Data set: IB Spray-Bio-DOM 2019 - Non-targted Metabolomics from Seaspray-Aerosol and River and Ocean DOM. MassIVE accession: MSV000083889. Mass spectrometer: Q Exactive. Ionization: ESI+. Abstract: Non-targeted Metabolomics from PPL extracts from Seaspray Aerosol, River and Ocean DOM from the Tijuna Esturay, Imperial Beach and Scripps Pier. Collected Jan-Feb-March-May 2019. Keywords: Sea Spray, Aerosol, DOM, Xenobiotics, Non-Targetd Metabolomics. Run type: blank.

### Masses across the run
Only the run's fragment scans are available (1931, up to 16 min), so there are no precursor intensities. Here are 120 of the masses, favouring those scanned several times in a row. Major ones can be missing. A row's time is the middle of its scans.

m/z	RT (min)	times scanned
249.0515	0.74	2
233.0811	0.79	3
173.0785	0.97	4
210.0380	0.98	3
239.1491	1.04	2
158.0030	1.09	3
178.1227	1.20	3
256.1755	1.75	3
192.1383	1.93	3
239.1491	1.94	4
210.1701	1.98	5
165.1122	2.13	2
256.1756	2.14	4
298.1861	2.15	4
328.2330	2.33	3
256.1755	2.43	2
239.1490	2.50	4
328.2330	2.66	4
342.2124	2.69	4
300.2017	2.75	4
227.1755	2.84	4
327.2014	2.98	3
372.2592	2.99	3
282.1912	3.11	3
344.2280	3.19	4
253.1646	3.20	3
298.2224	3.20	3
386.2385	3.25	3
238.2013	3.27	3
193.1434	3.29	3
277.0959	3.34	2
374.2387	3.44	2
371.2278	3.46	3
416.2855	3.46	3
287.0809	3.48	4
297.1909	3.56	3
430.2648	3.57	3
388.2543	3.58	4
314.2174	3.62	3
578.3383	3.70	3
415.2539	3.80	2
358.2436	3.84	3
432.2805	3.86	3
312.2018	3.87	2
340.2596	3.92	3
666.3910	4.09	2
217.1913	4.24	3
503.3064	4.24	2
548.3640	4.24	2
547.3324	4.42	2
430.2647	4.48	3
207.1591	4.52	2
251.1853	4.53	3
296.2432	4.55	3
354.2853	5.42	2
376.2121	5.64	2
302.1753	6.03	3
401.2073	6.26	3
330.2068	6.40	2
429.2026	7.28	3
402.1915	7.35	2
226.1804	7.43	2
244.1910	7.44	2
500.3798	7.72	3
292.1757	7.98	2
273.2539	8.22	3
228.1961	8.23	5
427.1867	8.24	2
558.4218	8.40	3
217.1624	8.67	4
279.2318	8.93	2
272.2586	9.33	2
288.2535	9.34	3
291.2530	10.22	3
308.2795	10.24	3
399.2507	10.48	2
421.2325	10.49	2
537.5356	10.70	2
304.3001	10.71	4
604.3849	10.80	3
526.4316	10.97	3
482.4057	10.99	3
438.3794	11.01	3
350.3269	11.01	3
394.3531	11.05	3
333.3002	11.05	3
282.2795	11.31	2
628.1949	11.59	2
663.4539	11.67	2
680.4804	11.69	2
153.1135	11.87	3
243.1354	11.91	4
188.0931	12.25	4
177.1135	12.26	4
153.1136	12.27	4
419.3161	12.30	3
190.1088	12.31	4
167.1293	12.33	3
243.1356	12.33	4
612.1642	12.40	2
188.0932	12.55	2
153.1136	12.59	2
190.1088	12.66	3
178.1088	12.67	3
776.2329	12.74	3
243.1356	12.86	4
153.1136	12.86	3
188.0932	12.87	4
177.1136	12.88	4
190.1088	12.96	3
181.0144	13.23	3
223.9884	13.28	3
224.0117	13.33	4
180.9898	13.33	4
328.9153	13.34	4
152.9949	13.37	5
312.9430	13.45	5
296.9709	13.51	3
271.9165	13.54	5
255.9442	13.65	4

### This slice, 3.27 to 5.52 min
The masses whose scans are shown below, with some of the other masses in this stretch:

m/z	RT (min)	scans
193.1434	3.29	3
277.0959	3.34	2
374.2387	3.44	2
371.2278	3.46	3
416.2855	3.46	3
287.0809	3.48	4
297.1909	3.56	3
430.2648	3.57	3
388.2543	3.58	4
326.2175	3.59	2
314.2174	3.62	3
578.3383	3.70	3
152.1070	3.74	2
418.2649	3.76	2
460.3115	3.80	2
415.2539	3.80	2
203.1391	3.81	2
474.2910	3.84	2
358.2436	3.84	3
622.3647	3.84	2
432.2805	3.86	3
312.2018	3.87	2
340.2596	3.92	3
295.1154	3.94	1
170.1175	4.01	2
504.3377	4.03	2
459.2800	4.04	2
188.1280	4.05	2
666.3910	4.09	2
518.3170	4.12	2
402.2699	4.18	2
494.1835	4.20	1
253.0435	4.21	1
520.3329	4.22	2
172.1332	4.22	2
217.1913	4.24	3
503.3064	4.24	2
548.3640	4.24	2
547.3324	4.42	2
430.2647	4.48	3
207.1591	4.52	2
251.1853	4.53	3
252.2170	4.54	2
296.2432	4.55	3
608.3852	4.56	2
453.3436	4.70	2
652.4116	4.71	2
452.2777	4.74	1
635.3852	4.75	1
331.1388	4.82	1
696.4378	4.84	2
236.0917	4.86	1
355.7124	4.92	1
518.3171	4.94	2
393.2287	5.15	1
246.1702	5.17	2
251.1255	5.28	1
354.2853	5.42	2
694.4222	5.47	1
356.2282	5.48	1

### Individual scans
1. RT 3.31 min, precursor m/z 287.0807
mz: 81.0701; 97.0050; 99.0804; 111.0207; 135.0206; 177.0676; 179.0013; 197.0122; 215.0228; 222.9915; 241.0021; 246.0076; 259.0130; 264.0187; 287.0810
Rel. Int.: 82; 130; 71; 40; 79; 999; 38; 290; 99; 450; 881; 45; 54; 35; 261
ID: Likely CCC1(COP(C)(=O)OC)COP(C)(=O)OC1 (C9H20O6P2, [M+H]+). Class: Organooxygen compounds. A better scan would help confirm this.
Peaks:
m/z 81.0701 C6H9+
m/z 97.0050 CH6O3P+
m/z 99.0804 C6H11O+
m/z 135.0206 C4H8O3P+
m/z 177.0676 C7H14O3P+ from *CC1(CC)COP(C)(=O)OC1
m/z 197.0122 C5H11O4P2+
m/z 215.0228 C5H13O5P2+
m/z 287.0810 precursor
Candidates for C9H20O6P2 [M+H]+, with the chance of each:
0.73 CCC1(COP(C)(=O)OC)COP(C)(=O)OC1
0.27 not listed

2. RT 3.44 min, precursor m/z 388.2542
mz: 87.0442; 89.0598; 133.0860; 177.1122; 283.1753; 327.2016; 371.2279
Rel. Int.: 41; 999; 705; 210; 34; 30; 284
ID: [M+NH4]+ of C16H34O9; best candidate, uncertain: Octaethylene glycol, OCCOCCOCCOCCOCCOCCOCCOCCO. Class: Organooxygen compounds.
Peaks:
m/z 87.0442 C4H7O2+
m/z 89.0598 C4H9O2+
m/z 133.0860 C6H13O3+
m/z 177.1122 C8H17O4+
m/z 371.2279 C16H35O9+
Candidates for C16H34O9 [M+NH4]+, with the chance of each:
0.60 Octaethylene glycol, OCCOCCOCCOCCOCCOCCOCCOCCO
0.40 not listed

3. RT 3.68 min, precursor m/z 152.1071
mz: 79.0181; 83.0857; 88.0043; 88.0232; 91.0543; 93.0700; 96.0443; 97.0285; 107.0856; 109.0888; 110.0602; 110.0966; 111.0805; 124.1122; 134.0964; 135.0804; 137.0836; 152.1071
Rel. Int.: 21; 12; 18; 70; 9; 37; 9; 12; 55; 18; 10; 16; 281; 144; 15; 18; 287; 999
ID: Composition C9H14NO+; not identified further.
Peaks:
m/z 79.0181 C5H3O+
m/z 83.0857 C6H11+
m/z 93.0700 C7H9+
m/z 107.0856 C8H11+
m/z 110.0966 C7H12N+
m/z 111.0805 C7H11O+
m/z 124.1122 C8H14N+
m/z 134.0964 C9H12N+
m/z 135.0804 C9H11O+
m/z 137.0836 C8H11NO+•
m/z 152.1071 precursor

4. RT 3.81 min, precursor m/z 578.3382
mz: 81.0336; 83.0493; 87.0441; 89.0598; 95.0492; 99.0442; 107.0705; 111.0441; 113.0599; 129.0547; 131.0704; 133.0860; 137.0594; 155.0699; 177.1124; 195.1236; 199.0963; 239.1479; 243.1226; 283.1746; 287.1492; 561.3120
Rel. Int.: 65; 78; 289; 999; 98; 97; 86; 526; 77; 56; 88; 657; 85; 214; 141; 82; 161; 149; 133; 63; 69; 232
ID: C24H52NO14+; most likely C24H48O14 as [M+NH4]+. No structure assigned.
Peaks:
m/z 81.0336 C5H5O+
m/z 83.0493 C5H7O+
m/z 87.0441 C4H7O2+
m/z 89.0598 C4H9O2+
m/z 95.0492 C6H7O+
m/z 99.0442 C5H7O2+
m/z 107.0705 C4H11O3+
m/z 111.0441 C6H7O2+
m/z 113.0599 C6H9O2+
m/z 129.0547 C6H9O3+
m/z 131.0704 C6H11O3+
m/z 133.0860 C6H13O3+
m/z 137.0594 C8H9O2+
m/z 155.0699 C8H11O3+
m/z 177.1124 C8H17O4+
m/z 195.1236 C8H19O5+
m/z 199.0963 C10H15O4+
m/z 243.1226 C12H19O5+
m/z 283.1746 C12H27O7+
m/z 287.1492 C14H23O6+
m/z 561.3120 C24H49O14+

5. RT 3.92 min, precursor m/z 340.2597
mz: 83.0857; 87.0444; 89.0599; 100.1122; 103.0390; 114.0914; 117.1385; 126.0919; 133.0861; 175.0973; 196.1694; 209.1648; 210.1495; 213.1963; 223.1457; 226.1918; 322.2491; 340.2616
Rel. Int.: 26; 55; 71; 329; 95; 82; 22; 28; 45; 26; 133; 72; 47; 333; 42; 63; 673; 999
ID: C18H34N3O3+; most likely C18H33N3O3 as [M+H]+. No structure assigned.
Peaks:
m/z 87.0444 C4H7O2+
m/z 100.1122 C6H14N+
m/z 103.0390 C4H7O3+
m/z 114.0914 C6H12NO+
m/z 126.0919 C7H12NO+
m/z 196.1694 C12H22NO+
m/z 209.1648 C12H21N2O+
m/z 210.1495 C12H20NO2+
m/z 213.1963 C12H25N2O+
m/z 226.1918 C12H24N3O+
m/z 322.2491 C18H32N3O2+
m/z 340.2616 precursor
Candidates for C18H33N3O3 [M+H]+, with the chance of each:
0.13 O=C1CCCCCNC(=O)CCCCC(=O)NCCCCCCN1 (in silico)
0.09 O=C1CCCCCNC(=O)CCCCCNC(=O)CCCCCN1
0.78 not listed

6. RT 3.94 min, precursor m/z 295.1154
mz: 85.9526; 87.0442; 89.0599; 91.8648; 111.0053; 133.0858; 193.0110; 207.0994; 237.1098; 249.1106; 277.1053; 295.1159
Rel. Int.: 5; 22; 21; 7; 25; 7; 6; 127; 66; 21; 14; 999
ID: C13H20NaO6+; most likely C13H20O6 as [M+Na]+. No structure assigned.
Peaks:
m/z 87.0442 C4H7O2+
m/z 89.0599 C4H9O2+
m/z 111.0053 C3H4NaO3+
m/z 133.0858 C6H13O3+
m/z 193.0110 C7H6NaO5+
m/z 207.0994 C10H16NaO3+
m/z 237.1098 C11H18NaO4+
m/z 249.1106 C12H18NaO4+
m/z 277.1053 C13H18NaO5+
m/z 295.1159 precursor

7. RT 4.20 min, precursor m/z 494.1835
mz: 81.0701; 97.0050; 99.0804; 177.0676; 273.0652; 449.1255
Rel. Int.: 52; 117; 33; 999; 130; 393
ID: Neutral losses: C2H7N to 449.1255. By mass alone: 81.0701 C6H9+.

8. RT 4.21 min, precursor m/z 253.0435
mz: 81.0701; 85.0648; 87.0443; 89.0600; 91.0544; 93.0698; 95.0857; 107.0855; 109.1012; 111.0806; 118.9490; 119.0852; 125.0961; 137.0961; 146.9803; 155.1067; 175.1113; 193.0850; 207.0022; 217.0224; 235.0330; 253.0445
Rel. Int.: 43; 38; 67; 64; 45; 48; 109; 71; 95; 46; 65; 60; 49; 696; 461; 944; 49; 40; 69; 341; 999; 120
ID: C9H18BrO3+; most likely C9H17BrO3 as [M+H]+. No structure assigned.
Peaks:
m/z 81.0701 C6H9+
m/z 87.0443 C4H7O2+
m/z 89.0600 C4H9O2+
m/z 91.0544 C7H7+
m/z 93.0698 C7H9+
m/z 95.0857 C7H11+
m/z 107.0855 C8H11+
m/z 109.1012 C8H13+
m/z 111.0806 C7H11O+
m/z 118.9490 C3H4Br+
m/z 119.0852 C9H11+
m/z 125.0961 C8H13O+
m/z 137.0961 C9H13O+
m/z 146.9803 C5H8Br+
m/z 155.1067 C9H15O2+
m/z 207.0022 C7H12BrO2+
m/z 217.0224 C9H14BrO+
m/z 235.0330 C9H16BrO2+
m/z 253.0445 precursor
Candidates for C9H17BrO3 [M+H]+, with the chance of each:
0.14 2-bromo-7,8-dihydroxy-2-methyloctan-3-one, CC(C)(Br)C(=O)CCCC(O)CO
0.86 not listed

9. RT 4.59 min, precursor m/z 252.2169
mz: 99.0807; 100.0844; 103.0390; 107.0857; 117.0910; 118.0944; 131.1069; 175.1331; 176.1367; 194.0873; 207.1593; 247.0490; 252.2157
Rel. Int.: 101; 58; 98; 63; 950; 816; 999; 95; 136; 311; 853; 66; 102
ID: C12H30NO4+; most likely C12H26O4 as [M+NH4]+. No structure assigned. Class: Organooxygen compounds.
Peaks:
m/z 99.0807 C6H11O+
m/z 103.0390 C4H7O3+
m/z 107.0857 C8H11+
m/z 117.0910 C6H13O2+
m/z 131.1069 C7H15O2+
m/z 175.1331 C9H19O3+
m/z 207.1593 C10H23O4+
m/z 252.2157 precursor

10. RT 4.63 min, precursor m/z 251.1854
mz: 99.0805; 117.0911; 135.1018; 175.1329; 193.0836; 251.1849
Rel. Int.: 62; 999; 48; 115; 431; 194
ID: C12H27O5+; most likely C12H26O5 as [M+H]+. No structure assigned. Class: Organooxygen compounds.
Peaks:
m/z 99.0805 C6H11O+
m/z 117.0911 C6H13O2+
m/z 135.1018 C6H15O3+
m/z 175.1329 C9H19O3+
m/z 251.1849 precursor
Candidates for C12H26O5 [M+H]+, with the chance of each:
0.45 Tetrapropylene glycol, CC(O)COC(C)COC(C)COC(C)CO
0.08 CC(O)COC(C)COCC(C)OCC(C)O
0.07 CC(O)COCC(C)OC(C)COCC(C)O
0.05 1-[2-[2-(2-hydroxypropoxy)propoxy]propoxy]propan-2-ol, CC(O)COCC(C)OCC(C)OCC(C)O
0.03 CC(CO)OC(C)COCC(C)OC(C)CO (in silico)
0.32 not listed

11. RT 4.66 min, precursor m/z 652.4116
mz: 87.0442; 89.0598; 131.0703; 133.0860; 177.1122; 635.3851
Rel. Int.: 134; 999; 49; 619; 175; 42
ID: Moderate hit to HO-PEG14-OH, OCCOCCOCCOCCOCCOCCOCCOCCOCCOCCOCCOCCOCCOCCO; C28H58O15 as [M+NH4]+. The formula is firmer than the structure.
Peaks:
m/z 87.0442 C4H7O2+
m/z 89.0598 C4H9O2+
m/z 131.0703 C6H11O3+
m/z 133.0860 C6H13O3+
m/z 177.1122 C8H17O4+
m/z 635.3851 C28H59O15+

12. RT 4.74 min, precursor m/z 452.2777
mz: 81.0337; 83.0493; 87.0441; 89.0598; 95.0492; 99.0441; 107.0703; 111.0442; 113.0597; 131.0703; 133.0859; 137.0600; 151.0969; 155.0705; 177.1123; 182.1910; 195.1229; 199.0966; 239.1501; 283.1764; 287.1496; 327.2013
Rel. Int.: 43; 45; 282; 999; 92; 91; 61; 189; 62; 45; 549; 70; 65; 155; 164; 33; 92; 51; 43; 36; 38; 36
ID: Tentative composition C21H43NO7P+. This spectrum alone may not be enough to confirm it.
Peaks:
m/z 81.0337 C5H5O+
m/z 83.0493 C5H7O+
m/z 87.0441 C4H7O2+
m/z 89.0598 C4H9O2+
m/z 95.0492 C6H7O+
m/z 99.0441 C5H7O2+
m/z 107.0703 C4H11O3+
m/z 111.0442 C6H7O2+
m/z 113.0597 C6H9O2+
m/z 131.0703 C6H11O3+
m/z 133.0859 C6H13O3+
m/z 137.0600 C8H9O2+
m/z 151.0969 C6H15O4+
m/z 155.0705 C8H11O3+
m/z 177.1123 C8H17O4+
m/z 199.0966 C10H15O4+

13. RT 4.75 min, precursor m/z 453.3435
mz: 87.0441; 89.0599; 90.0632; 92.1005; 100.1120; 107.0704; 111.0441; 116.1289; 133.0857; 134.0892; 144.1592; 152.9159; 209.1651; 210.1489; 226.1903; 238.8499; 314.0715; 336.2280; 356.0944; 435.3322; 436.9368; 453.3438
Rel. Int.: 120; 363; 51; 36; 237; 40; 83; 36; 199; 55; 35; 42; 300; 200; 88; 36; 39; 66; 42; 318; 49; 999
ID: Composition C24H45N4O4+; not identified further.
Peaks:
m/z 87.0441 C4H7O2+
m/z 100.1120 C6H14N+
m/z 107.0704 C4H11O3+
m/z 111.0441 C6H7O2+
m/z 209.1651 C12H21N2O+
m/z 210.1489 C12H20NO2+
m/z 336.2280 C18H30N3O3+
m/z 435.3322 C24H43N4O3+
m/z 453.3438 precursor

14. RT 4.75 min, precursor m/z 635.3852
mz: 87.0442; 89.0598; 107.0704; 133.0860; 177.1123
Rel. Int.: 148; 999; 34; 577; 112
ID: Comes out with scan 11, and the two masses fit one molecule, C28H58O15, as [M+NH4]+ there and [M+H]+ here. Likely HO-PEG14-OH, OCCOCCOCCOCCOCCOCCOCCOCCOCCOCCOCCOCCOCCOCCO (C28H58O15, [M+H]+). Class: Organooxygen compounds.
Peaks:
m/z 87.0442 C4H7O2+
m/z 89.0598 C4H9O2+ from *CCOCCO
m/z 133.0860 C6H13O3+ from *CCOCCOCCO
m/z 177.1123 C8H17O4+ from *CCOCCOCCOCCO
Candidates for C28H58O15 [M+H]+, with the chance of each:
0.83 HO-PEG14-OH, OCCOCCOCCOCCOCCOCCOCCOCCOCCOCCOCCOCCOCCOCCO
0.17 not listed

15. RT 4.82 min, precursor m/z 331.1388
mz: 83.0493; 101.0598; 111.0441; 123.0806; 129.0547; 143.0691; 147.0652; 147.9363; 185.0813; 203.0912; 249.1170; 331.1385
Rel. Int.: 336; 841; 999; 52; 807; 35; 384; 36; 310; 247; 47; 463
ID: Tentative composition C15H23O8+.
Peaks:
m/z 83.0493 C5H7O+
m/z 101.0598 C5H9O2+
m/z 111.0441 C6H7O2+
m/z 123.0806 C8H11O+
m/z 129.0547 C6H9O3+
m/z 147.0652 C6H11O4+
m/z 185.0813 C9H13O4+
m/z 203.0912 C9H15O5+
m/z 331.1385 precursor

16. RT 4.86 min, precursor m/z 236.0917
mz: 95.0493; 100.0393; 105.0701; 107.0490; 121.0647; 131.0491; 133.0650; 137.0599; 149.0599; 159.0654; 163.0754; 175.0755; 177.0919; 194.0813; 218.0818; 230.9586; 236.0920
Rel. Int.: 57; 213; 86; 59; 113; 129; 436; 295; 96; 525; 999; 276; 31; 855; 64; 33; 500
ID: Composition C12H14NO4+; not identified further.
Peaks:
m/z 95.0493 C6H7O+
m/z 100.0393 C4H6NO2+
m/z 105.0701 C8H9+
m/z 107.0490 C7H7O+
m/z 121.0647 C8H9O+
m/z 131.0491 C9H7O+
m/z 133.0650 C9H9O+
m/z 137.0599 C8H9O2+
m/z 149.0599 C9H9O2+
m/z 159.0654 C7H11O4+
m/z 163.0754 C10H11O2+
m/z 175.0755 C11H11O2+
m/z 194.0813 C10H12NO3+
m/z 218.0818 C12H12NO3+
m/z 236.0920 precursor

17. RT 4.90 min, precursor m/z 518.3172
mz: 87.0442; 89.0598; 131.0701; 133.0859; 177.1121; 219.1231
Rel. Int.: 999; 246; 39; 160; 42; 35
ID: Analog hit: undecaethylene glycol | OCCOCCOCCOCCOCCOCCOCCOCCOCCOCCOCCO | [M+NH4]+ | delta -2.0157 | -H2. So [M+NH4]+ of C22H44O12. The formula is firmer than the structure.
Peaks:
m/z 87.0442 C4H7O2+
m/z 89.0598 C4H9O2+
m/z 131.0701 C6H11O3+
m/z 133.0859 C6H13O3+
m/z 177.1121 C8H17O4+
m/z 219.1231 C10H19O5+

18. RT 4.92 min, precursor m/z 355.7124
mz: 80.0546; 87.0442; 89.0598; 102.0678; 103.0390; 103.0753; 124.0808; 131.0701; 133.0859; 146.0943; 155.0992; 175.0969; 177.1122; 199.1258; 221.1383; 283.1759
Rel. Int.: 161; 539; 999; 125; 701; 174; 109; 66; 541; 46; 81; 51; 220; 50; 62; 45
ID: By mass alone: 133.0859 C6H13O3+, 131.0701 C6H11O3+, 103.0753 C5H11O2+, 103.0390 C4H7O3+, 89.0598 C4H9O2+, 87.0442 C4H7O2+. Possible markers: 133.0859 (polyethylene glycol unit), 89.0598 (polyethylene glycol unit).

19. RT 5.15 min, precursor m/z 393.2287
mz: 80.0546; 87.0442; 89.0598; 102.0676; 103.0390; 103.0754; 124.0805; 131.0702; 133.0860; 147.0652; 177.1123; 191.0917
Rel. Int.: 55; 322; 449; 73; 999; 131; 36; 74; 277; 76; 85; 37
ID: By mass alone: 147.0652 C6H11O4+, 133.0860 C6H13O3+, 131.0702 C6H11O3+, 103.0754 C5H11O2+, 103.0390 C4H7O3+, 89.0598 C4H9O2+, 87.0442 C4H7O2+. Possible markers: 133.0860 (polyethylene glycol unit), 89.0598 (polyethylene glycol unit).

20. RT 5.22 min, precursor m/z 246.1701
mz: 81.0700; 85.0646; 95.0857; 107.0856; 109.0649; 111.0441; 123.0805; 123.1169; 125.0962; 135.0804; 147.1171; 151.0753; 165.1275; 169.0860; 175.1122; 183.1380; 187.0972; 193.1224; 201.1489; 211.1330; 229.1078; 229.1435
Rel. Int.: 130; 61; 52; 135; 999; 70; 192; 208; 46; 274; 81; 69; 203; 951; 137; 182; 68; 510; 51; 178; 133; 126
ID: Composition C12H24NO4+; not identified further.
Peaks:
m/z 81.0700 C6H9+
m/z 85.0646 C5H9O+
m/z 95.0857 C7H11+
m/z 107.0856 C8H11+
m/z 109.0649 C7H9O+
m/z 111.0441 C6H7O2+
m/z 123.0805 C8H11O+
m/z 123.1169 C9H15+
m/z 125.0962 C8H13O+
m/z 135.0804 C9H11O+
m/z 147.1171 C11H15+
m/z 151.0753 C9H11O2+
m/z 165.1275 C11H17O+
m/z 169.0860 C9H13O3+
m/z 175.1122 C12H15O+
m/z 183.1380 C11H19O2+
m/z 187.0972 C9H15O4+
m/z 193.1224 C12H17O2+
m/z 201.1489 C11H21O3+
m/z 211.1330 C12H19O3+
m/z 229.1435 C12H21O4+

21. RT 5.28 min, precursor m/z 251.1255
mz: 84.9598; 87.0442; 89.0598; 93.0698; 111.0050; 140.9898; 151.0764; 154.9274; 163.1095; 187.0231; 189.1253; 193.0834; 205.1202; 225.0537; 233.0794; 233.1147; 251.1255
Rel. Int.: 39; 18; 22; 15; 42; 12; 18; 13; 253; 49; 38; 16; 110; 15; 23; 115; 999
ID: C12H20NaO4+; most likely C12H20O4 as [M+Na]+. No structure assigned.
Peaks:
m/z 87.0442 C4H7O2+
m/z 89.0598 C4H9O2+
m/z 93.0698 C7H9+
m/z 111.0050 C3H4NaO3+
m/z 151.0764 C9H11O2+
m/z 163.1095 C9H16NaO+
m/z 189.1253 C11H18NaO+
m/z 193.0834 C9H14NaO3+
m/z 205.1202 C11H18NaO2+
m/z 233.1147 C12H18NaO3+
m/z 251.1255 precursor

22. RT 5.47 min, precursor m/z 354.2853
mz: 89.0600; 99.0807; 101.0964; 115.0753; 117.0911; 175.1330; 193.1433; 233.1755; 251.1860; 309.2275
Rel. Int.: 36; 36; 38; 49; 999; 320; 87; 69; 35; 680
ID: C17H40NO6+; most likely C17H36O6 as [M+NH4]+. No structure assigned. Class: Organooxygen compounds.
Peaks:
m/z 115.0753 C6H11O2+
m/z 117.0911 C6H13O2+
m/z 175.1330 C9H19O3+
m/z 193.1433 C9H21O4+
m/z 309.2275 C15H33O6+
Candidates for C17H36O6 [M+NH4]+, with the chance of each:
0.43 CCOCC(C)OCC(C)OCC(C)OCC(C)OCC(C)O
0.11 CCOC(C)COC(C)COC(C)COC(C)COC(C)CO
0.03 CCOCCCOCCCOCCCOCCCOCCCO (in silico)
0.43 not listed

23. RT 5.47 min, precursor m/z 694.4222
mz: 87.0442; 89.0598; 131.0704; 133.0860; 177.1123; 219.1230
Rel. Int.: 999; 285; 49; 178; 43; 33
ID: C30H64NO16+; most likely C30H60O16 as [M+NH4]+. No structure assigned. Class: Organooxygen compounds.
Peaks:
m/z 87.0442 C4H7O2+
m/z 89.0598 C4H9O2+
m/z 131.0704 C6H11O3+
m/z 133.0860 C6H13O3+
m/z 177.1123 C8H17O4+
Candidates for C30H60O16 [M+NH4]+, with the chance of each:
0.18 CC(=O)OCCOCCOCCOCCOCCOCCOCCOCCOCCOCCOCCOCCOCCOCCO (in silico)
0.82 not listed

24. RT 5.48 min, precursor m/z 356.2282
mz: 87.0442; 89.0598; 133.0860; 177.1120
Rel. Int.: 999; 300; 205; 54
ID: Tentative composition C15H34NO8+.
Peaks:
m/z 87.0442 C4H7O2+
m/z 89.0598 C4H9O2+
m/z 133.0860 C6H13O3+
m/z 177.1120 C8H17O4+

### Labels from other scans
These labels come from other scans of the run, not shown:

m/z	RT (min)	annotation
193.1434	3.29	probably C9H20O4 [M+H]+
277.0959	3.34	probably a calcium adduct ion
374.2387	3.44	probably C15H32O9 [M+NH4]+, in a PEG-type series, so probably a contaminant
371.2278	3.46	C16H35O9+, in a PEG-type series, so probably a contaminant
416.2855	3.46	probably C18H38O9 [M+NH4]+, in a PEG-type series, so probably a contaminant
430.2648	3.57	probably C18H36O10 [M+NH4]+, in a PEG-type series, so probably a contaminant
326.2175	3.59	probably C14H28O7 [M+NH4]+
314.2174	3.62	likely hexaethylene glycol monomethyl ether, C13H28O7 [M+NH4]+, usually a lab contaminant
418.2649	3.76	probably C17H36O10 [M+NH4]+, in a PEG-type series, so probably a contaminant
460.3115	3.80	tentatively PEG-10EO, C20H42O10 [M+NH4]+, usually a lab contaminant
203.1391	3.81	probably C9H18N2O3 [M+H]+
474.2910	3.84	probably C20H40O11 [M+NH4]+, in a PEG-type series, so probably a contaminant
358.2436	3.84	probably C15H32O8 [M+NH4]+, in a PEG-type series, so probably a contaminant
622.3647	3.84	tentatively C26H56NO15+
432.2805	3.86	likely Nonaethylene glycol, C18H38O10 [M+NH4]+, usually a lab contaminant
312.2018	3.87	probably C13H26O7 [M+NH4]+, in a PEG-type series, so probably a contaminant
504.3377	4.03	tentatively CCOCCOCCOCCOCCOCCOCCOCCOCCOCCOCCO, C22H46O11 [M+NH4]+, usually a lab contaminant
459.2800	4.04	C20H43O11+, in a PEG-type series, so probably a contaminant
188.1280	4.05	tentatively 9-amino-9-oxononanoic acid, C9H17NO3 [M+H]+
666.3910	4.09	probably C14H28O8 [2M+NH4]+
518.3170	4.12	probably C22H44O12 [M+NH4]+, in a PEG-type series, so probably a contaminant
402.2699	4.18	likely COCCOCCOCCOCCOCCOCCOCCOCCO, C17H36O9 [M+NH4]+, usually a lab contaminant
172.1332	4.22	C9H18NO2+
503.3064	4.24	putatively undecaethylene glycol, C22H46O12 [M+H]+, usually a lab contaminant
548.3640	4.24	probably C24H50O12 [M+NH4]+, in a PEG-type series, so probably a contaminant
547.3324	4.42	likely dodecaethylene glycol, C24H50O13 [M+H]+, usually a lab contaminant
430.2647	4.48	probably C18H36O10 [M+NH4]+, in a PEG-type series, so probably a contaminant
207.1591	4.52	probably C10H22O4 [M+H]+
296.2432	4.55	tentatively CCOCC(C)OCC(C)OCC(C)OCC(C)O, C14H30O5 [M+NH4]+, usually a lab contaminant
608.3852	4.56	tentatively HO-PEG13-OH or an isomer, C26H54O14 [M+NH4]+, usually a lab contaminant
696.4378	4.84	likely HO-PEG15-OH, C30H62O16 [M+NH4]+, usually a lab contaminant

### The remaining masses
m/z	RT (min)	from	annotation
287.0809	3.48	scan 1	likely CCC1(COP(C)(=O)OC)COP(C)(=O)OC1, C9H20O6P2 [M+H]+, usually a lab contaminant
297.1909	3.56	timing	probably [M+H]+ of the molecule that gives 314.2174 (likely hexaethylene glycol monomethyl ether), usually a lab contaminant
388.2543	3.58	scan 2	tentatively Octaethylene glycol, C16H34O9 [M+NH4]+, usually a lab contaminant
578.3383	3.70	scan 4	probably C24H48O14 [M+NH4]+
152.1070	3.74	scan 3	C9H14NO+
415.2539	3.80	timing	probably [M+H]+ of the molecule that gives 432.2805 (likely Nonaethylene glycol), usually a lab contaminant
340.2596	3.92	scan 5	probably C18H33N3O3 [M+H]+
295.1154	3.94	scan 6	probably C13H20O6 [M+Na]+
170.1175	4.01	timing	probably [M+H-H2O]+ of the molecule that gives 188.1280 (tentatively 9-amino-9-oxononanoic acid)
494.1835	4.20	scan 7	no label
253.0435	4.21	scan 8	probably C9H17BrO3 [M+H]+
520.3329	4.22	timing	probably [M+NH4]+ of the molecule that gives 503.3064 (putatively undecaethylene glycol), usually a lab contaminant
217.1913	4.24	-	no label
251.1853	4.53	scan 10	probably C12H26O5 [M+H]+
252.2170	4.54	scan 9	probably C12H26O4 [M+NH4]+
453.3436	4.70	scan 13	C24H45N4O4+
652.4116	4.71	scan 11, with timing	probably [M+NH4]+ of the molecule that gives 635.3852 (likely HO-PEG14-OH), usually a lab contaminant
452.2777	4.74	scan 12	tentatively C21H43NO7P+
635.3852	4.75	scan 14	likely HO-PEG14-OH, C28H58O15 [M+H]+, usually a lab contaminant
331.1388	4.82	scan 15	tentatively C15H23O8+
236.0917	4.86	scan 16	C12H14NO4+
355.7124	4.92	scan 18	no label
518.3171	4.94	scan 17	probably C22H44O12 [M+NH4]+, in a PEG-type series, so probably a contaminant
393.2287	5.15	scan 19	no label
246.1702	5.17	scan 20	C12H24NO4+
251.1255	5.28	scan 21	probably C12H20O4 [M+Na]+
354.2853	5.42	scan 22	probably C17H36O6 [M+NH4]+
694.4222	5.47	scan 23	probably C30H60O16 [M+NH4]+, in a PEG-type series, so probably a contaminant
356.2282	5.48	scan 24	tentatively C15H34NO8+, in a PEG-type series, so probably a contaminant

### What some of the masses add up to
- At 3.62 min, 2 masses probably come from one molecule, likely hexaethylene glycol monomethyl ether (C13H28O7), usually a lab contaminant: 314.2174 [M+NH4]+ and 297.1909 [M+H]+.
- At 3.86 min, 2 masses probably come from one molecule, likely Nonaethylene glycol (C18H38O10), usually a lab contaminant: 432.2805 [M+NH4]+ and 415.2539 [M+H]+.
- At 4.05 min, 2 masses probably come from one molecule, tentatively 9-amino-9-oxononanoic acid (C9H17NO3): 188.1280 [M+H]+ and 170.1175 [M+H-H2O]+.
- At 4.24 min, 2 masses probably come from one molecule, putatively undecaethylene glycol (C22H46O12), usually a lab contaminant: 503.3064 [M+H]+ and 520.3329 [M+NH4]+.
- At 4.75 min, 2 masses probably come from one molecule, likely HO-PEG14-OH (C28H58O15), usually a lab contaminant: 635.3852 [M+H]+ and 652.4116 [M+NH4]+.